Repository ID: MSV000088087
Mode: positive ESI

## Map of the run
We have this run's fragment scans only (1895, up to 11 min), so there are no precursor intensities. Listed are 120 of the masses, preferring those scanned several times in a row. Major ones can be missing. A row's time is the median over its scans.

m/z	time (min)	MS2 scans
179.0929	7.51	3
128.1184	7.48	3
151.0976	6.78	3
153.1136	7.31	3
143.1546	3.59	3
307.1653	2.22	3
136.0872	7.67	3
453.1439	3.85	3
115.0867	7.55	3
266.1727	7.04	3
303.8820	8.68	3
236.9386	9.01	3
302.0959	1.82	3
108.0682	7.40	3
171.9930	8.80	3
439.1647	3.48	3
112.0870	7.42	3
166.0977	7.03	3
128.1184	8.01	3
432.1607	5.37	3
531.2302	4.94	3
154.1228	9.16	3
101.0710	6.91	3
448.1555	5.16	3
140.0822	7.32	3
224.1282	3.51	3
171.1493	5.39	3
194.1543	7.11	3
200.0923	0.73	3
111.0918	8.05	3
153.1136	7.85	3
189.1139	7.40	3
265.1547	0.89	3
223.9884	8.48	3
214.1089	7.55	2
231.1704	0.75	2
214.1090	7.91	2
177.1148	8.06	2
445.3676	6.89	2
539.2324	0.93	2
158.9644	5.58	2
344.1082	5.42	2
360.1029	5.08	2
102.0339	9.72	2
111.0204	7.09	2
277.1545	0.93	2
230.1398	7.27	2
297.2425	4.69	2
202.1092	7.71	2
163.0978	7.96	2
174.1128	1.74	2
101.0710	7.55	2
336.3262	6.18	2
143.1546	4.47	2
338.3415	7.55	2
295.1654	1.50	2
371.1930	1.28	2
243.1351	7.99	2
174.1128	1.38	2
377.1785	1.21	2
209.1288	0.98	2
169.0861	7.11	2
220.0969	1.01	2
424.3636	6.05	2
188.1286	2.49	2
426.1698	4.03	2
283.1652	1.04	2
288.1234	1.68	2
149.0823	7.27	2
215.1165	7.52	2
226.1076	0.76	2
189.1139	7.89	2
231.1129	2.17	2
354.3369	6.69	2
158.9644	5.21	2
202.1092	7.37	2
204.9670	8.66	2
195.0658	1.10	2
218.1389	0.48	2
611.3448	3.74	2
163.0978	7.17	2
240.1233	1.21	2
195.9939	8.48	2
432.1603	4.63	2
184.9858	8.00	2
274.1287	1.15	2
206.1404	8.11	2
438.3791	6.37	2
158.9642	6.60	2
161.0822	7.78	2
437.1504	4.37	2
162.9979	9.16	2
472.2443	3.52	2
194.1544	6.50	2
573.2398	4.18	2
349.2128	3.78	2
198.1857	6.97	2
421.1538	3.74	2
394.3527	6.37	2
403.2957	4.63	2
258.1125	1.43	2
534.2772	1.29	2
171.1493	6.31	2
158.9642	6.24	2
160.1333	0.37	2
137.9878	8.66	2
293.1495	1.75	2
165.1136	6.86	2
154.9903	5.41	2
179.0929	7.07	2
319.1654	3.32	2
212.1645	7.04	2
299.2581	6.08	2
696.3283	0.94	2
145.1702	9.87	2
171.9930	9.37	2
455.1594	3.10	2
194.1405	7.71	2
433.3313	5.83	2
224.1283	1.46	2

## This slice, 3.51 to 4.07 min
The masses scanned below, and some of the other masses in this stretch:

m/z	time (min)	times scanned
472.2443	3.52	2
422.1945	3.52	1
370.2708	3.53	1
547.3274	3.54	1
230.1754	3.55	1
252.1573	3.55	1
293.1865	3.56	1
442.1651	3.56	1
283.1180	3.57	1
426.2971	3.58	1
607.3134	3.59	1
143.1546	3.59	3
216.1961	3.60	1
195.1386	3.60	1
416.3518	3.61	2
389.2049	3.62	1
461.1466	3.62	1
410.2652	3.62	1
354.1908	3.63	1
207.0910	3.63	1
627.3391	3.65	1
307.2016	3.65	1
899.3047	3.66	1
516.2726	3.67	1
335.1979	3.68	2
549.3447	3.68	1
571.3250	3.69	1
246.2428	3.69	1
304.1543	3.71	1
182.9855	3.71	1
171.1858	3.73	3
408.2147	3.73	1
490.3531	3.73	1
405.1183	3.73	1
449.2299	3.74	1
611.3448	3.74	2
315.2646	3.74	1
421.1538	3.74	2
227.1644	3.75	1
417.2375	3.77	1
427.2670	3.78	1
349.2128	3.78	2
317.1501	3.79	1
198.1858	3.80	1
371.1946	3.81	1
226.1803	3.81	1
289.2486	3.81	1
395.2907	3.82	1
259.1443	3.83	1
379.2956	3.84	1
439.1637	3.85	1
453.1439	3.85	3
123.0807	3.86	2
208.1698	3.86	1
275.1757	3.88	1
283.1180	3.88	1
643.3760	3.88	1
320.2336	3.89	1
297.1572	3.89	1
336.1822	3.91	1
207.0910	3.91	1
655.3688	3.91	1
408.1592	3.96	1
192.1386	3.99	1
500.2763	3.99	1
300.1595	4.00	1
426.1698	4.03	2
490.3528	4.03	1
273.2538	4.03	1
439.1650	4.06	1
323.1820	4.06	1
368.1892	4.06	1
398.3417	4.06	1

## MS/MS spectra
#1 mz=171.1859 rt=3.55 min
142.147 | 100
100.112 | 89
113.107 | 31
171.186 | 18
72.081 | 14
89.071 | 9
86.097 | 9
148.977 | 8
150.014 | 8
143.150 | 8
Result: Likely formula C10H22N2 ([M+H]+, ion C10H23N2+).
Candidates for C10H22N2 [M+H]+, with the chance of each:
- N,N,N',N'-tetraethylethene-1,2-diamine, CCN(C=CN(CC)CC)CC (0.15)
- other (0.85)

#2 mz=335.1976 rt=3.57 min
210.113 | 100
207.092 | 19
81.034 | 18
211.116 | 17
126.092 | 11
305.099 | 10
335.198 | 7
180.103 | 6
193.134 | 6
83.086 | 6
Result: Small ions: 126.092 C7H12NO+, 83.086 C6H11+, 81.034 C5H5O+.

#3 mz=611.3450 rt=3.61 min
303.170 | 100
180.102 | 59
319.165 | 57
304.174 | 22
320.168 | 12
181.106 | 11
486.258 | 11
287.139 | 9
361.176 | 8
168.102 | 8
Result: Likely formula C33H46N4O7 ([M+H]+, ion C33H47N4O7+). Class: Tetrapyrroles and derivatives.

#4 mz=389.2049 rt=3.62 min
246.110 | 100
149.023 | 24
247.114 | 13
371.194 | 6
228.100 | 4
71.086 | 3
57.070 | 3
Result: Ranked ion formulas (unconfirmed): C19H30N2NaO5+, score 0.16.

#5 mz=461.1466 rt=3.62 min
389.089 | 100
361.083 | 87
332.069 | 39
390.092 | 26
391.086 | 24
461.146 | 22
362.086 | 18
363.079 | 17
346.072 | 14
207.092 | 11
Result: Best ion formula, uncertain: C22H23ClN6NaO2+.

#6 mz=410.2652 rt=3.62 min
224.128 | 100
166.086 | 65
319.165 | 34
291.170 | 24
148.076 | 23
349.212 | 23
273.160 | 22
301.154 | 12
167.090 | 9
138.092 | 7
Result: Best ion formula, uncertain: C21H36N3O5+.

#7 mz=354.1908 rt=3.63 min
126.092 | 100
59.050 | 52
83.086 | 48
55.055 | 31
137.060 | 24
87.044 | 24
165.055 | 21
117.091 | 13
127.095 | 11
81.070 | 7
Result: Best ion formula, uncertain: C18H28NO6+.

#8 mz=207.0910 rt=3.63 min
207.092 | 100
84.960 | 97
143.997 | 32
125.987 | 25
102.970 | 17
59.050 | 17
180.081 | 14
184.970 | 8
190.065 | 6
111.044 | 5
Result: Ion formula C14H11N2+; adduct and structure open. May be an in-source fragment. Some main peaks are unassigned, so the spectrum may be mixed.

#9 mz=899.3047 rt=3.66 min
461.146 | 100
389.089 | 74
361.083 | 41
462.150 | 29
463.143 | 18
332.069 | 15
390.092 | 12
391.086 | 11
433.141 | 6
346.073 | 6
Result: [2M+Na]+ of C22H23ClN6O2; a weak lead is CC(O)CCc1nc(Cl)c(CO)n1Cc1ccc(-c2ccccc2-c2nn[nH]n2)cc1 or something close to it. Another ion of the same compound would help confirm this.

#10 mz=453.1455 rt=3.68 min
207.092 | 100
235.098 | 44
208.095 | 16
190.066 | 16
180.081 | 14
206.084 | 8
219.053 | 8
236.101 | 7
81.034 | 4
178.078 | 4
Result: Ion formula C22H22ClN6O3+; adduct and structure open.

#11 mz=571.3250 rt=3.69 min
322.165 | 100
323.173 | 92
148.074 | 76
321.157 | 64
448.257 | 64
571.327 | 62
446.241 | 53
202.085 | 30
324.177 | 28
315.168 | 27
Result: Best ion formula, uncertain: C32H44N4NaO4+.

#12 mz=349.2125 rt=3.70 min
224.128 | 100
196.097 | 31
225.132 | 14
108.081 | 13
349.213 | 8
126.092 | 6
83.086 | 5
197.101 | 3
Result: Ranked ion formulas (unconfirmed): C19H29N2O4+, score 0.85. Top candidate: [M+H]+ of C19H28N2O4. Small ions: 126.092 C7H12NO+, 108.081 C7H10N+.

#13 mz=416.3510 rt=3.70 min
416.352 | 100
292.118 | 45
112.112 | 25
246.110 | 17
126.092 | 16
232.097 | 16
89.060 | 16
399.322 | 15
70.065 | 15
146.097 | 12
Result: Best ion formula, uncertain: C27H46NO2+. This scan alone may not settle the call.

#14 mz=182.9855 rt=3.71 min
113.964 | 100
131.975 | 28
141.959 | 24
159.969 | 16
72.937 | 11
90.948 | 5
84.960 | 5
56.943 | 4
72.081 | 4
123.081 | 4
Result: Likely inorganic or metal-containing ion.

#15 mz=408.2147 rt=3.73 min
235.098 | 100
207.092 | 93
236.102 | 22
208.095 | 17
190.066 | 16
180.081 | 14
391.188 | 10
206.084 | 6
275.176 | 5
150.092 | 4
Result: Likely formula C21H22N6O2 ([M+NH4]+, ion C21H26N7O2+).

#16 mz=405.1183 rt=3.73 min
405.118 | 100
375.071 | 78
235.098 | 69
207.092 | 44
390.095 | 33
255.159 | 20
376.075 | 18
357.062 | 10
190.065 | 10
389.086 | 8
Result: Likely formula C20H20O9 ([M+H]+, ion C20H21O9+).

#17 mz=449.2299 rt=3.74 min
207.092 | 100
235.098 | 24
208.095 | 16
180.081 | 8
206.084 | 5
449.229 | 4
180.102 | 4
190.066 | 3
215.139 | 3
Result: Likely formula C24H28N6O3 ([M+H]+, ion C24H29N6O3+).

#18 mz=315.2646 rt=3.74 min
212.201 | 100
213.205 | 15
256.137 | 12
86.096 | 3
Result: Tentatively 2-[3-(decanoylamino)propyl-dimethylazaniumyl]acetate, CCCCCCCCCC(=O)NCCC[N+](C)(C)CC(=O)[O-] (C17H34N2O3, [M+H]+). This scan alone may not settle the call.
Candidates for C17H34N2O3 [M+H]+, with the chance of each:
- 2-[3-(decanoylamino)propyl-dimethylazaniumyl]acetate, CCCCCCCCCC(=O)NCCC[N+](C)(C)CC(=O)[O-] (0.64)
- other (0.36)

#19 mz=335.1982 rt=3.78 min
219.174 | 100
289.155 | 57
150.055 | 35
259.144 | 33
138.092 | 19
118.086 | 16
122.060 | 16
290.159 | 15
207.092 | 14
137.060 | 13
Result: Small ions: 138.092 C8H12NO+, 137.060 C8H9O2+, 122.060 C7H8NO+, 118.086 C5H12NO2+.

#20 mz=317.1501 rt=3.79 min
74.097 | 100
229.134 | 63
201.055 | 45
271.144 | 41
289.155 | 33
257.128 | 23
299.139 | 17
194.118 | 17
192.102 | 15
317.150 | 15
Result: Likely formula C17H20N2O4 ([M+H]+, ion C17H21N2O4+). This scan alone may not settle the call.

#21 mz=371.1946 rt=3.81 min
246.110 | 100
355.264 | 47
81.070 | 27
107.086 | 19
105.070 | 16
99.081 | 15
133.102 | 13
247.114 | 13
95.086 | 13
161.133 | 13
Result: Small ions: 133.102 C10H13+, 107.086 C8H11+, 105.070 C8H9+, 99.081 C6H11O+, 81.070 C6H9+.

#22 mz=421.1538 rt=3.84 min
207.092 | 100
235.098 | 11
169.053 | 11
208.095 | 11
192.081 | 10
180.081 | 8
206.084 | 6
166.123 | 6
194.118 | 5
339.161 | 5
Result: Elutes with scan 9, and together they fit one molecule, C22H23ClN6O2, as [2M+Na]+ there and [M+H-H2O]+ here. Without that clue: Tentative: Losartan Carboxaldehyde (C22H21ClN6O, [M+H]+), CCCCc1nc(Cl)c(C=O)n1Cc1ccc(-c2ccccc2-c2nn[nH]n2)cc1, or a close isomer. Class: Organoheterocyclic compounds > Azoles.

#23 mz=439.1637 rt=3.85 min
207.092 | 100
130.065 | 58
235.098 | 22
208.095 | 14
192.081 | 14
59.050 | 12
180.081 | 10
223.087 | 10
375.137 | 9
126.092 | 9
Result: Likely formula C22H23ClN6O2 ([M+H]+, ion C22H24ClN6O2+). Class: Azoles.

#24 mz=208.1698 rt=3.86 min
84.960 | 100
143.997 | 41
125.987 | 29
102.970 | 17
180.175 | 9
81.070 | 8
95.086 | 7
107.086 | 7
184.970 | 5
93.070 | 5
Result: Best ion formula, uncertain: C13H22NO+. Some main peaks are unassigned, so the spectrum may be mixed.

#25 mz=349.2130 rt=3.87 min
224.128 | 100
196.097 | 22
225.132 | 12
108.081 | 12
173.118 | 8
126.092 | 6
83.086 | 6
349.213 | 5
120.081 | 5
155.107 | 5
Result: Ranked ion formulas (unconfirmed): C19H29N2O4+, score 0.14. Small ions: 173.118 C9H17O3+, 126.092 C7H12NO+, 120.081 C8H10N+, 108.081 C7H10N+, 83.086 C6H11+.

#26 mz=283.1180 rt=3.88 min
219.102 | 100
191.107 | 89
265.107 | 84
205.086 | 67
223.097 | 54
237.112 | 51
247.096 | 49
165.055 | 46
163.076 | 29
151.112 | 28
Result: Likely formula C14H18O6 ([M+H]+, ion C14H19O6+).

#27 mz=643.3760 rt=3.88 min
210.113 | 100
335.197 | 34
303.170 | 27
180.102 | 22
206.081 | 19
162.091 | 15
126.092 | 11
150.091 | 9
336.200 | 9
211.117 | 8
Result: Small ions: 150.091 C9H12NO+, 126.092 C7H12NO+.

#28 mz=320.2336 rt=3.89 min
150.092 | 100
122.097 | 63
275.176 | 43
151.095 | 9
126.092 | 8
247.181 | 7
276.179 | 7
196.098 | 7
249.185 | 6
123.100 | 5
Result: Ranked ion formulas (unconfirmed): C18H30N3O2+, score 0.43. Losses from the precursor: C2H7N to 275.176. Small ions: 150.092 C9H12NO+, 126.092 C7H12NO+, 122.097 C8H12N+.

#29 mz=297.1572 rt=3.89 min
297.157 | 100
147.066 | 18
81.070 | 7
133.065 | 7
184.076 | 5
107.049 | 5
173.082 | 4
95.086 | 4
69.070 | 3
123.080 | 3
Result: Best ion formula, uncertain: C16H22N2NaO2+. Another ion of the same compound would help confirm this.

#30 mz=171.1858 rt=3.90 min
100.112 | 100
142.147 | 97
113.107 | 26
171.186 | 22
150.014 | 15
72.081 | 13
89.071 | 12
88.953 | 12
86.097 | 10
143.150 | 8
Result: Likely formula C10H22N2 ([M+H]+, ion C10H23N2+).
Candidates for C10H22N2 [M+H]+, with the chance of each:
- N,N,N',N'-tetraethylethene-1,2-diamine, CCN(C=CN(CC)CC)CC (0.15)
- other (0.85)

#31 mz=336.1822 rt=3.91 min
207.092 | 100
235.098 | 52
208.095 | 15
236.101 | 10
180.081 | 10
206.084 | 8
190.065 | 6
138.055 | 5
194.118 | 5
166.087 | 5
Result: Likely N-[[4-[2-(2H-tetrazol-5-yl)phenyl]phenyl]methyl]pentanamide, CCCCC(=O)NCc1ccc(-c2ccccc2-c2nn[nH]n2)cc1 (C19H21N5O, [M+H]+). Class: Benzene and substituted derivatives.
Candidates for C19H21N5O [M+H]+, with the chance of each:
- N-[[4-[2-(2H-tetrazol-5-yl)phenyl]phenyl]methyl]pentanamide, CCCCC(=O)NCc1ccc(-c2ccccc2-c2nn[nH]n2)cc1 (0.73)
- other (0.27)

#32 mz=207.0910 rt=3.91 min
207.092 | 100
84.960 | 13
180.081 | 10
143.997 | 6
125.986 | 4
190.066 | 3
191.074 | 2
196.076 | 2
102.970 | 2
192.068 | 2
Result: Ion formula C14H11N2+; adduct and structure open. May be an in-source fragment.

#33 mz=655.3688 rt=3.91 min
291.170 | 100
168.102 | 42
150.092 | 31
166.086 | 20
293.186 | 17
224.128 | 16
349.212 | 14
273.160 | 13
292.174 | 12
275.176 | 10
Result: Likely formula C35H50N4O8 ([M+H]+, ion C35H51N4O8+). Class: Tetrapyrroles and derivatives.

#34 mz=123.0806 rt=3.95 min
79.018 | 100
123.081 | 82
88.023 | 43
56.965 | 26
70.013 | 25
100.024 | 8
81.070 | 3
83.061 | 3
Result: Likely formula C8H10O ([M+H]+, ion C8H11O+).

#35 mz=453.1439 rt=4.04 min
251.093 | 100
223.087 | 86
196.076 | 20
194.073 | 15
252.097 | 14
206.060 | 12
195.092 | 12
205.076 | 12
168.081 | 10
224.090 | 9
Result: Likely formula C22H21ClN6O3 ([M+H]+, ion C22H22ClN6O3+). Class: Benzene and substituted derivatives.
Candidates for C22H21ClN6O3 [M+H]+, with the chance of each:
- CCCCc1nc(Cl)c(C(=O)O)n1Cc1ccc(-c2ccccc2-c2nn[nH]n2)c(O)c1 (in silico) (0.09)
- CCCCc1nc(Cl)c(C(=O)O)n1Cc1ccc(-c2ccc(O)cc2-c2nn[nH]n2)cc1 (0.08)
- CCCCc1nc(Cl)c(C(=O)O)n1Cc1ccc(-c2cc(O)ccc2-c2nn[nH]n2)cc1 (in silico) (0.04)
- other (0.79)

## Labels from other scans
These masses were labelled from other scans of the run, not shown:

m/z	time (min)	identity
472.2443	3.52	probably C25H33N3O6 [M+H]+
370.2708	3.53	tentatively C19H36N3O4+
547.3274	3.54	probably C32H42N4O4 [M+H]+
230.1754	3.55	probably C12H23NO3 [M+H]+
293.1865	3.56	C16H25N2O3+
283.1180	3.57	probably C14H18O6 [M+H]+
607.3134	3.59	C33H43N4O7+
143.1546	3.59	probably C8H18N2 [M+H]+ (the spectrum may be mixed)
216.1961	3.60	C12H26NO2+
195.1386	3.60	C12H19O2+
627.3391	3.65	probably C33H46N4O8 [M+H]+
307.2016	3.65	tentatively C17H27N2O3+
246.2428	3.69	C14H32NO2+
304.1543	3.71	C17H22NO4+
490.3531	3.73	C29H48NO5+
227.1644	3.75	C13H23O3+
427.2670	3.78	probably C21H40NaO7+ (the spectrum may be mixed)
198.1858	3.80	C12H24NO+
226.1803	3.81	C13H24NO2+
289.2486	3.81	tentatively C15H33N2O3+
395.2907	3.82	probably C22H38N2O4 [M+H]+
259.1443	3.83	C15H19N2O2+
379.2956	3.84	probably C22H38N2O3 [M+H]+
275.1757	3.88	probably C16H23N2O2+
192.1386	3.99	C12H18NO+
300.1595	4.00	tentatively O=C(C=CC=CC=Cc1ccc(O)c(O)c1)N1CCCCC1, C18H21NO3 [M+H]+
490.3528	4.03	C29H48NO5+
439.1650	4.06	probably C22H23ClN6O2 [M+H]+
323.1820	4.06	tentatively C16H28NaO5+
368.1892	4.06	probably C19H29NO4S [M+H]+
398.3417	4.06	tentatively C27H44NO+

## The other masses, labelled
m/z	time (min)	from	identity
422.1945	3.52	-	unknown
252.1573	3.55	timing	probably [M+Na]+ of the molecule that gives 230.1754 (C12H23NO3)
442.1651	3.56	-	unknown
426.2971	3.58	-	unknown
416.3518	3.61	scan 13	tentatively C27H46NO2+
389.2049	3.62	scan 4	unknown
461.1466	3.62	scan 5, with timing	probably [M+Na]+ of the molecule that gives 899.3047 (C22H23ClN6O2)
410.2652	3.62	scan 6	tentatively C21H36N3O5+
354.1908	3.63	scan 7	tentatively C18H28NO6+
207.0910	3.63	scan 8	probably C14H11N2+ (the spectrum may be mixed)
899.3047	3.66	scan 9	tentatively CC(O)CCc1nc(Cl)c(CO)n1Cc1ccc(-c2ccccc2-c2nn[nH]n2)cc1 or an isomer, C22H23ClN6O2 [2M+Na]+
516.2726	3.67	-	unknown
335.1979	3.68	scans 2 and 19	unknown
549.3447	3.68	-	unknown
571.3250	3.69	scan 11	tentatively C32H44N4NaO4+
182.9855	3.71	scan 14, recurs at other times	probably an inorganic or metal-containing ion (perhaps background, or a peak's tail)
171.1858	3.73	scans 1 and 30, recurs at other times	probably C10H22N2 [M+H]+ (perhaps background, or a peak's tail)
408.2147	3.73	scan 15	probably C21H22N6O2 [M+NH4]+
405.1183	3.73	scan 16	probably C20H20O9 [M+H]+
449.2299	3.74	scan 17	probably C24H28N6O3 [M+H]+
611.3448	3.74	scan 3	probably C33H46N4O7 [M+H]+
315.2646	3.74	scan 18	tentatively 2-[3-(decanoylamino)propyl-dimethylazaniumyl]acetate, C17H34N2O3 [M+H]+, usually a lab contaminant
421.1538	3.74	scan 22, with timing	tentatively Losartan Carboxaldehyde or an isomer, C22H21ClN6O [M+H]+, though it may just be [M+H-H2O]+ of the molecule that gives 899.3047 (C22H23ClN6O2)
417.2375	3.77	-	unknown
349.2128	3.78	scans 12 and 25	unknown
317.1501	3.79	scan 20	probably C17H20N2O4 [M+H]+
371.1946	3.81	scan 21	unknown
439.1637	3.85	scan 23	probably C22H23ClN6O2 [M+H]+
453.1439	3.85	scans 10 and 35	probably C22H21ClN6O3 [M+H]+
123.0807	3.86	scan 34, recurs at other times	probably C8H10O [M+H]+ (perhaps background, or a peak's tail)
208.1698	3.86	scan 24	tentatively C13H22NO+ (the spectrum may be mixed)
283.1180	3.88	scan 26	probably C14H18O6 [M+H]+
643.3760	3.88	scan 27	unknown
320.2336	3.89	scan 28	unknown
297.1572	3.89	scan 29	tentatively C16H22N2NaO2+
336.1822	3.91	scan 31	likely N-[[4-[2-(2H-tetrazol-5-yl)phenyl]phenyl]methyl]pentanamide, C19H21N5O [M+H]+
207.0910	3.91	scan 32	probably C14H11N2+
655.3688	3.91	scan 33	probably C35H50N4O8 [M+H]+
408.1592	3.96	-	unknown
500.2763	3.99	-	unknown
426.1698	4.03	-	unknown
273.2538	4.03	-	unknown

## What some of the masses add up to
- At 3.55 min, 2 masses probably come from one molecule, C12H23NO3: 230.1754 [M+H]+ and 252.1573 [M+Na]+.
- At 3.66 min, 2 masses probably come from one molecule, tentatively CC(O)CCc1nc(Cl)c(CO)n1Cc1ccc(-c2ccccc2-c2nn[nH]n2)cc1 or an isomer (C22H23ClN6O2): 899.3047 [2M+Na]+ and 461.1466 [M+Na]+.